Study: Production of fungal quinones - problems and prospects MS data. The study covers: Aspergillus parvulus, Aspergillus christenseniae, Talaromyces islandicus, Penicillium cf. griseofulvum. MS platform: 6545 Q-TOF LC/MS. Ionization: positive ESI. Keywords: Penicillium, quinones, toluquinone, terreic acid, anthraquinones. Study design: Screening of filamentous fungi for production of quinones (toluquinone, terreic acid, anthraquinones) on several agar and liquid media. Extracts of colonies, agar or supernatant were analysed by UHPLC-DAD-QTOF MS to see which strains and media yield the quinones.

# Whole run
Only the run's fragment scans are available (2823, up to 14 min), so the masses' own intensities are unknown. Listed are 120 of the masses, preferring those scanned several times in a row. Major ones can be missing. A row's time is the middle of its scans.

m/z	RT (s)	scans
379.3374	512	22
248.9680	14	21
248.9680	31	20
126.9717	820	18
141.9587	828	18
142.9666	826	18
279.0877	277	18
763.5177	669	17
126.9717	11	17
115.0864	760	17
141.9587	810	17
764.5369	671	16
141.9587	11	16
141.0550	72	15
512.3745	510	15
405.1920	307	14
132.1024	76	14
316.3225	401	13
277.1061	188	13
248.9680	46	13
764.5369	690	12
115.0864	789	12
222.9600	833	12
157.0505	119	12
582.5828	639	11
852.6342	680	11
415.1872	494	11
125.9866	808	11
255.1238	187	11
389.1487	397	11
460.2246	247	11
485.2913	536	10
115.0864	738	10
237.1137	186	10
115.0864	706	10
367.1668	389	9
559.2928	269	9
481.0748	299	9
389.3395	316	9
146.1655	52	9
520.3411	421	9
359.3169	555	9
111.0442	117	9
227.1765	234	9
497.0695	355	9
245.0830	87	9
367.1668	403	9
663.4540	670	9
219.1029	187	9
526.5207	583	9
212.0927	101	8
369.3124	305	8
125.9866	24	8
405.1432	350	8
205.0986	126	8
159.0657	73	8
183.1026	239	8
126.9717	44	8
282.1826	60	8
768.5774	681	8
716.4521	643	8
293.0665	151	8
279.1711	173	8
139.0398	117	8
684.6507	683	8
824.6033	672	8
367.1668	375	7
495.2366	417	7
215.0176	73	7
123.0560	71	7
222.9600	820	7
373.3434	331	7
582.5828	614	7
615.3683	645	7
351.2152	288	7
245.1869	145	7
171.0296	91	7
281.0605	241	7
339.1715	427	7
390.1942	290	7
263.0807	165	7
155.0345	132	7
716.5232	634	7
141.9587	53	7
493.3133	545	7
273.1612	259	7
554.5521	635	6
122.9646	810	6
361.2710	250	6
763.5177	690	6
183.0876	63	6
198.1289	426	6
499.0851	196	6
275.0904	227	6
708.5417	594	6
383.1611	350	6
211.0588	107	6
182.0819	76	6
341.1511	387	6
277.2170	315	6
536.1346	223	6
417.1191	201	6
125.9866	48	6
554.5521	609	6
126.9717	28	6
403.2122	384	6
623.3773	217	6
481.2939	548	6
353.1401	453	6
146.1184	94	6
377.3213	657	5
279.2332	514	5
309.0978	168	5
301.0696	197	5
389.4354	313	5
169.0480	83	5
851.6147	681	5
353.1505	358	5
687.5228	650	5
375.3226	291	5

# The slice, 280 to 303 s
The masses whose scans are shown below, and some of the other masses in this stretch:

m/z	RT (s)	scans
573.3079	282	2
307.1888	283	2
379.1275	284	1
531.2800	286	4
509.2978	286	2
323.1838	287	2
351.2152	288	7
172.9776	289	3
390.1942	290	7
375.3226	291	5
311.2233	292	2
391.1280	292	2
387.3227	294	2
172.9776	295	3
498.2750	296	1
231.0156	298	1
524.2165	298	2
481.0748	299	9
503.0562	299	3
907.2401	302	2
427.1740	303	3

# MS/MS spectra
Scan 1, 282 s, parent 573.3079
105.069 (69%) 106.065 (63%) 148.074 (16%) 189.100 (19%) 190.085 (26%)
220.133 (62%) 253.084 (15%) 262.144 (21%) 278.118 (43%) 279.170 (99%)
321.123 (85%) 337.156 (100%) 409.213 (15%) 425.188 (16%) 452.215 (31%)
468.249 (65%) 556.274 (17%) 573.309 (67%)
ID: Neutral losses: NH3 to 556.274.

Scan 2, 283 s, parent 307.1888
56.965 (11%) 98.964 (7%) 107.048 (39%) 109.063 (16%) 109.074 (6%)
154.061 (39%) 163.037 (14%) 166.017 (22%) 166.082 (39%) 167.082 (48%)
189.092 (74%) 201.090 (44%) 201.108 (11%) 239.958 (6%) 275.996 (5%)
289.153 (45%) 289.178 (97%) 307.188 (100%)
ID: No annotation.

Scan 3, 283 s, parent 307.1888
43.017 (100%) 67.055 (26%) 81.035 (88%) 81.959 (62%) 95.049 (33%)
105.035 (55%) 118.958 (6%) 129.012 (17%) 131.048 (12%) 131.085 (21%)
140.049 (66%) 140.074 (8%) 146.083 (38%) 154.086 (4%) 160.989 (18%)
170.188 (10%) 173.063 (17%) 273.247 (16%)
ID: Small ions: 67.055 C5H7+, 43.017 C2H3O+.

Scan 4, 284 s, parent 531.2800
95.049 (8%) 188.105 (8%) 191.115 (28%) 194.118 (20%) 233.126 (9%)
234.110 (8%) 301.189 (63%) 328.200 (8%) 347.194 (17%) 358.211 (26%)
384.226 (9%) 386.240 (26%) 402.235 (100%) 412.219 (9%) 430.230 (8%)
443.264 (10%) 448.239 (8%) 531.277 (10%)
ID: Ion C25H40N4NaO7+, likely [M+Na]+ of C25H40N4O7; structure open. Confidence 0.95. Likely class: Carboxylic acids and derivatives.
Fragment ions:
  m/z 531.277 precursor
  m/z 402.235 C20H33N3NaO4+
  m/z 194.118 C11H16NO2+
  m/z 95.049 C6H7O+

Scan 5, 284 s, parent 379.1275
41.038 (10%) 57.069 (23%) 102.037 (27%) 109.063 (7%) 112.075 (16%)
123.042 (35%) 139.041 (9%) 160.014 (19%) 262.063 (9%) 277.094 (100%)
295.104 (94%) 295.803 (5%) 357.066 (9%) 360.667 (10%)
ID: Ion C19H20N2NaO5+, likely [M+Na]+ of C19H20N2O5; structure open. This ion alone may not settle the call. Confidence 0.70.
Fragment ions:
  m/z 123.042 C5H8NaO2+
  m/z 112.075 C6H10NO+
  m/z 57.069 C4H9+
  m/z 41.038 C3H5+

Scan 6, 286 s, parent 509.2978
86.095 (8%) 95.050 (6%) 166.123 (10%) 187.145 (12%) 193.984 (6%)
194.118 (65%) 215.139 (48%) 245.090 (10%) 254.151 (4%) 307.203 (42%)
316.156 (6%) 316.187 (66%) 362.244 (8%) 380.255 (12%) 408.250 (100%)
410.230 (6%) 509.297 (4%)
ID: Elutes with scan 4, and the two masses fit one molecule, C25H40N4O7, as [M+Na]+ there and [M+H]+ here. So this ion is probably C25H41N4O7+.
Fragment ions:
  m/z 509.297 precursor
  m/z 408.250 C21H34N3O5+
  m/z 362.244 C20H32N3O3+
  m/z 316.156 C18H22NO4+
  m/z 245.090 C13H13N2O3+
  m/z 215.139 C10H19N2O3+
  m/z 194.118 C11H16NO2+
  m/z 166.123 C10H16NO+
  m/z 95.050 C6H7O+
  m/z 86.095 C5H12N+

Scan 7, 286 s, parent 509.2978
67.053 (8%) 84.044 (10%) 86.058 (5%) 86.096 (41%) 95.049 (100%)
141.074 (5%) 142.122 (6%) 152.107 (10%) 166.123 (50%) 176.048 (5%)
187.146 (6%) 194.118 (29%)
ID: Elutes with scan 4, and together they fit one molecule, C25H40N4O7, as [M+Na]+ there and [M+H]+ here. The ion is then C25H41N4O7+.
Fragment ions:
  m/z 194.118 C11H16NO2+
  m/z 187.146 C14H19+
  m/z 166.123 C10H16NO+
  m/z 152.107 C9H14NO+
  m/z 142.122 C8H16NO+
  m/z 95.049 C6H7O+
  m/z 86.096 C5H12N+
  m/z 84.044 C4H6NO+
  m/z 67.053 C5H7+

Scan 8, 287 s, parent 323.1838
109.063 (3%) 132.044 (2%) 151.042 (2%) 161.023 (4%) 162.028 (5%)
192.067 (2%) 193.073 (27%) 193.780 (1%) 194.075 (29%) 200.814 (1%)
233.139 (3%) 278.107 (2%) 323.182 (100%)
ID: Ion formula C16H28NaO5+; adduct and structure open. This ion alone may not settle the call.

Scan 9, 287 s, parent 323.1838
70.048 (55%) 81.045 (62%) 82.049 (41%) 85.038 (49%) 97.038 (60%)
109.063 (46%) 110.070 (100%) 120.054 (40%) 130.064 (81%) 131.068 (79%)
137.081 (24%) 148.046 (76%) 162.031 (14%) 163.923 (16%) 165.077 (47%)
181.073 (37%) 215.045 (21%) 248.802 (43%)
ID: Ion formula C16H28NaO5+; adduct and structure open. This ion alone may not settle the call. Much of the strong signal is not assigned to this ion.

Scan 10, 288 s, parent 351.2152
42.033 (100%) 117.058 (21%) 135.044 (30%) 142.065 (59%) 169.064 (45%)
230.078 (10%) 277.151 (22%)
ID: Small ions: 142.065 C10H8N+, 42.033 C2H4N+.

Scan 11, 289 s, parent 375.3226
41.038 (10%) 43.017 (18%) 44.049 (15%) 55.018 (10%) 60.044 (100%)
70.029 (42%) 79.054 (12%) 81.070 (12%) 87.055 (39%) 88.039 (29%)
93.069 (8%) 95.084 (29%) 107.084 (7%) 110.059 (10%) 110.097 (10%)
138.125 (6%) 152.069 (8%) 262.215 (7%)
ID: Ion C20H43N2O4+, likely [M+H]+ of C20H42N2O4; structure open. Confidence 0.89.
Fragment ions:
  m/z 262.215 C17H28NO+
  m/z 152.069 C8H10NO2+
  m/z 110.097 C7H12N+
  m/z 110.059 C6H8NO+
  m/z 107.084 C8H11+
  m/z 95.084 C7H11+
  m/z 93.069 C7H9+
  m/z 88.039 C3H6NO2+
  m/z 87.055 C3H7N2O+
  m/z 81.070 C6H9+
  m/z 79.054 C6H7+
  m/z 70.029 C3H4NO+
  m/z 60.044 C2H6NO+
  m/z 55.018 C3H3O+
  m/z 44.049 C2H6N+
  m/z 43.017 C2H3O+
  m/z 41.038 C3H5+

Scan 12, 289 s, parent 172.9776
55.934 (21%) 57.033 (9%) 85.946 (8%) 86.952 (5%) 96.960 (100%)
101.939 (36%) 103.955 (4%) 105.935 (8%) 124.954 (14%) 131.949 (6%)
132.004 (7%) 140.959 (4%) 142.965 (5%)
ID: Reads as inorganic or metal-containing ion. Confidence 0.80.

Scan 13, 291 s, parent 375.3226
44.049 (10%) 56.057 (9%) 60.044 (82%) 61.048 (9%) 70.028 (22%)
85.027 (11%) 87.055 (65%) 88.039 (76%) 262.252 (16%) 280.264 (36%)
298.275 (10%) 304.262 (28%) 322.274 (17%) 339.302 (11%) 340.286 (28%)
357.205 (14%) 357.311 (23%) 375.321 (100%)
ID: Ion C20H43N2O4+, likely [M+H]+ of C20H42N2O4; structure open. Confidence 0.93.
Fragment ions:
  m/z 375.321 precursor
  m/z 357.311 C20H41N2O3+
  m/z 340.286 C20H38NO3+
  m/z 339.302 C20H39N2O2+
  m/z 322.274 C20H36NO2+
  m/z 304.262 C20H34NO+
  m/z 298.275 C18H36NO2+
  m/z 280.264 C18H34NO+
  m/z 262.252 C18H32N+
  m/z 88.039 C3H6NO2+
  m/z 87.055 C3H7N2O+
  m/z 85.027 C4H5O2+
  m/z 70.028 C3H4NO+
  m/z 60.044 C2H6NO+
  m/z 44.049 C2H6N+

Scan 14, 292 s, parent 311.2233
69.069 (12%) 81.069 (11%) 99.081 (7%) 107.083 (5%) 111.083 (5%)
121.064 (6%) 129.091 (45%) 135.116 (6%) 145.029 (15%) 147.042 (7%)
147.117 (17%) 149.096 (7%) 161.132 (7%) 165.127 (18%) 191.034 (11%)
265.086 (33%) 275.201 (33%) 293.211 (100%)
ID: Best ion formula, uncertain: C18H31O4+. Confidence 0.69.
Fragment ions:
  m/z 293.211 C18H29O3+
  m/z 275.201 C18H27O2+
  m/z 165.127 C11H17O+
  m/z 161.132 C12H17+
  m/z 149.096 C10H13O+
  m/z 147.117 C11H15+
  m/z 147.042 C9H7O2+
  m/z 135.116 C10H15+
  m/z 129.091 C7H13O2+
  m/z 121.064 C8H9O+
  m/z 99.081 C6H11O+
  m/z 81.069 C6H9+
  m/z 69.069 C5H9+

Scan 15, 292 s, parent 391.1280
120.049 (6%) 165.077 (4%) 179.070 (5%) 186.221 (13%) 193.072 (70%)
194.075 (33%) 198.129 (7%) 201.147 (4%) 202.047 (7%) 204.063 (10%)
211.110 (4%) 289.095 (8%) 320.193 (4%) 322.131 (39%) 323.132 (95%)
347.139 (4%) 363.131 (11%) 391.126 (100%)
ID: Ion C20H20N2NaO5+, likely [M+Na]+ of C20H20N2O5; structure open. This ion alone may not settle the call. Confidence 0.85.
Fragment ions:
  m/z 391.126 precursor
  m/z 363.131 C19H20N2NaO4+
  m/z 202.047 C9H9NNaO3+
  m/z 198.129 C14H16N+
  m/z 193.072 C11H10N2Na+
  m/z 179.070 C10H11O3+

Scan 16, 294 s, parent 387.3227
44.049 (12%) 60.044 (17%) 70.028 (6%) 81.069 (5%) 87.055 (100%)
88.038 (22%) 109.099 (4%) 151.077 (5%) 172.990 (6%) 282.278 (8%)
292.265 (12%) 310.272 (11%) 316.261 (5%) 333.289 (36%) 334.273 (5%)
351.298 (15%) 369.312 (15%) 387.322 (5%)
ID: Ion C21H43N2O4+, likely [M+H]+ of C21H42N2O4; structure open. Confidence 0.95.
Fragment ions:
  m/z 387.322 precursor
  m/z 369.312 C21H41N2O3+
  m/z 351.298 C21H39N2O2+
  m/z 334.273 C21H36NO2+
  m/z 333.289 C21H37N2O+
  m/z 316.261 C21H34NO+
  m/z 310.272 C19H36NO2+
  m/z 292.265 C19H34NO+
  m/z 282.278 C18H36NO+
  m/z 109.099 C8H13+
  m/z 88.038 C3H6NO2+
  m/z 87.055 C3H7N2O+
  m/z 81.069 C6H9+
  m/z 70.028 C3H4NO+
  m/z 60.044 C2H6NO+
  m/z 44.049 C2H6N+

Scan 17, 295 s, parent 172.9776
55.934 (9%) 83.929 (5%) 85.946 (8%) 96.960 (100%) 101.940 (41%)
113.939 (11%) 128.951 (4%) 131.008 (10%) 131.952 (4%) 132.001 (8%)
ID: Reads as inorganic or metal-containing ion. Confidence 0.80.

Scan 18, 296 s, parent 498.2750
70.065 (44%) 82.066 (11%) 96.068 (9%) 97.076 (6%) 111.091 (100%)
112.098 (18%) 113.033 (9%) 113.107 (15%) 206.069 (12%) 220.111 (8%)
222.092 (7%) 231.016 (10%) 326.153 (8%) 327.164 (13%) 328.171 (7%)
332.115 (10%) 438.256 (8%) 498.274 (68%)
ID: Small ions: 113.107 C6H13N2+, 113.033 C4H5N2O2+, 82.066 C5H8N+, 70.065 C4H8N+. Possible markers: 70.065 (proline immonium).

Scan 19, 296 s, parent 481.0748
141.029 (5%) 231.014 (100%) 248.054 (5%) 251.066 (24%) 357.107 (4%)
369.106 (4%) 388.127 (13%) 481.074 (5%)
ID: Ion C20H21N2O8S2+, likely [M+H]+ of C20H20N2O8S2; structure open. Confidence 0.90.
Chance of each structure for C20H20N2O8S2 [M+H]+:
  Gliovirin, COc1ccc(C2SSC34CC56OC5C=CC(O)C6ON3C(=O)C2NC4=O)c(O)c1OC, p=32%
  COc1ccc(C=C2NC(=O)C34CC5(O)C(O)C=CC(SS3)C5ON4C2=O)c(O)c1OC, p=8%
  COc1cc(C2SSC34CC56OC5C=CC(O)C6ON3C(=O)C2N=C4O)cc(O)c1OC, p=6%
  not listed, p=54%
Fragment ions:
  m/z 481.074 precursor
  m/z 369.106 C19H17N2O6+
  m/z 141.029 C5H5N2O3+

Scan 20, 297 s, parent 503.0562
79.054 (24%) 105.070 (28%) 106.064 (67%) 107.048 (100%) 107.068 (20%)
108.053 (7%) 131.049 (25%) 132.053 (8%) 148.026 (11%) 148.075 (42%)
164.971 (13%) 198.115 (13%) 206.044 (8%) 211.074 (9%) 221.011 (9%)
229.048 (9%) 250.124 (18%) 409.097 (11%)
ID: Elutes with scan 19, and the two masses fit one molecule, C20H20N2O8S2, as [M+H]+ there and [M+Na]+ here. That would make the ion C20H20N2NaO8S2+.
Fragment ions:
  m/z 409.097 C19H18N2NaO7+
  m/z 221.011 C7H9O6S+
  m/z 164.971 C4H2N2NaO2S+
  m/z 148.075 C9H10NO+
  m/z 131.049 C9H7O+
  m/z 107.048 C7H7O+
  m/z 106.064 C7H8N+
  m/z 105.070 C8H9+
  m/z 79.054 C6H7+

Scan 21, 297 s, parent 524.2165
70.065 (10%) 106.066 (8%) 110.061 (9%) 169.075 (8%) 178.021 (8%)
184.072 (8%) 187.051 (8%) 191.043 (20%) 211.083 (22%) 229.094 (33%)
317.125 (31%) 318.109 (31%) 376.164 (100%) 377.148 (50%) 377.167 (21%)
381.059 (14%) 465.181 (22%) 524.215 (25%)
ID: Small ions: 106.066 C7H8N+, 70.065 C4H8N+.

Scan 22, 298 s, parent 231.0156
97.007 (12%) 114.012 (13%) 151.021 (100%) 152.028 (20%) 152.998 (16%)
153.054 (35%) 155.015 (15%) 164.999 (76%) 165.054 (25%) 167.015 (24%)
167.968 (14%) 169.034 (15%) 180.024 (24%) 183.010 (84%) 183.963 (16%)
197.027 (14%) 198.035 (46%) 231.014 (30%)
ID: Neutral losses: H2S to 197.027, CH4S to 183.010. Tentative formulas, best first: C9H11O3S2+, score 0.83. Top candidate: [M+H]+ of C9H10O3S2. If C9H11O3S2+: fragment formulas: 197.027 C9H9O3S+, 183.010 C8H7O3S+, 167.015 C8H7O2S+, 165.054 C9H9O3+, 164.999 C8H5O2S+, 155.015 C7H7O2S+, 153.054 C8H9O3+, 152.998 C7H5O2S+, 151.021 C8H7OS+.

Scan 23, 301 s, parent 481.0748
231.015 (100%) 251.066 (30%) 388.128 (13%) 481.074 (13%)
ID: Ion C20H21N2O8S2+, likely [M+H]+ of C20H20N2O8S2; structure open. Confidence 0.72.
Chance of each structure for C20H20N2O8S2 [M+H]+:
  Gliovirin, COc1ccc(C2SSC34CC56OC5C=CC(O)C6ON3C(=O)C2NC4=O)c(O)c1OC, p=43%
  not listed, p=57%

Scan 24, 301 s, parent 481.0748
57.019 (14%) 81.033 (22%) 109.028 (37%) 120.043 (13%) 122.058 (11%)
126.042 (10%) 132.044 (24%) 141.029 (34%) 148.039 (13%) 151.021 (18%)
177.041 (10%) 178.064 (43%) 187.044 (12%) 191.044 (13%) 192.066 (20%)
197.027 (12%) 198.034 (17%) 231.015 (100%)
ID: Ion C20H21N2O8S2+, likely [M+H]+ of C20H20N2O8S2; structure open. Confidence 0.91. Likely class: Phenols.
Chance of each structure for C20H20N2O8S2 [M+H]+:
  Gliovirin, COc1ccc(C2SSC34CC56OC5C=CC(O)C6ON3C(=O)C2NC4=O)c(O)c1OC, p=41%
  COc1ccc(C2SC3NC(=O)C4(CC56OC5C=CC(O)C6ON4C3=O)S2)c(O)c1OC, p=11%
  not listed, p=48%
Fragment ions:
  m/z 191.044 C9H7N2O3+
  m/z 187.044 C4H11O8+
  m/z 178.064 C13H8N+
  m/z 177.041 C7H13OS2+
  m/z 151.021 C8H7OS+
  m/z 148.039 C8H6NO2+
  m/z 141.029 C5H5N2O3+
  m/z 132.044 C8H6NO+
  m/z 122.058 C7H8NO+
  m/z 120.043 C7H6NO+
  m/z 109.028 C6H5O2+
  m/z 81.033 C5H5O+

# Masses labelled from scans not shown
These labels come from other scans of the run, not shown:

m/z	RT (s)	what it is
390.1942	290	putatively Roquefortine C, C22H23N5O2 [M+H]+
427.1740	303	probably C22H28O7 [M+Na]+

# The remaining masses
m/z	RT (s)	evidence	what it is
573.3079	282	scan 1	unlabelled
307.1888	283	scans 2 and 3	unlabelled
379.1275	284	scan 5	probably C19H20N2O5 [M+Na]+
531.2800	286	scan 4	probably C25H40N4O7 [M+Na]+
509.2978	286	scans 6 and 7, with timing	probably [M+H]+ of the molecule that gives 531.2800 (C25H40N4O7)
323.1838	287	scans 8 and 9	probably C16H28NaO5+
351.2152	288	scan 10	unlabelled
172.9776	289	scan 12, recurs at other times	probably an inorganic or metal-containing ion (perhaps background, or a peak's tail)
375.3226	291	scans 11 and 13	probably C20H42N2O4 [M+H]+
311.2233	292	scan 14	tentatively C18H31O4+
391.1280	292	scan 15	probably C20H20N2O5 [M+Na]+
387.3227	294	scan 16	probably C21H42N2O4 [M+H]+
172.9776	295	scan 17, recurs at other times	probably an inorganic or metal-containing ion (perhaps background, or a peak's tail)
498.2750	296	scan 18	unlabelled
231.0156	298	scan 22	unlabelled
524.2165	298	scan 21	unlabelled
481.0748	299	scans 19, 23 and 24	probably C20H20N2O8S2 [M+H]+
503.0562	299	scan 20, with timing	probably [M+Na]+ of the molecule that gives 481.0748 (C20H20N2O8S2)
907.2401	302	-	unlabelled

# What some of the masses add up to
- At 286 s, 2 masses probably come from one molecule, C25H40N4O7: 531.2800 [M+Na]+ and 509.2978 [M+H]+.
- At 299 s, 2 masses probably come from one molecule, C20H20N2O8S2: 481.0748 [M+H]+ and 503.0562 [M+Na]+.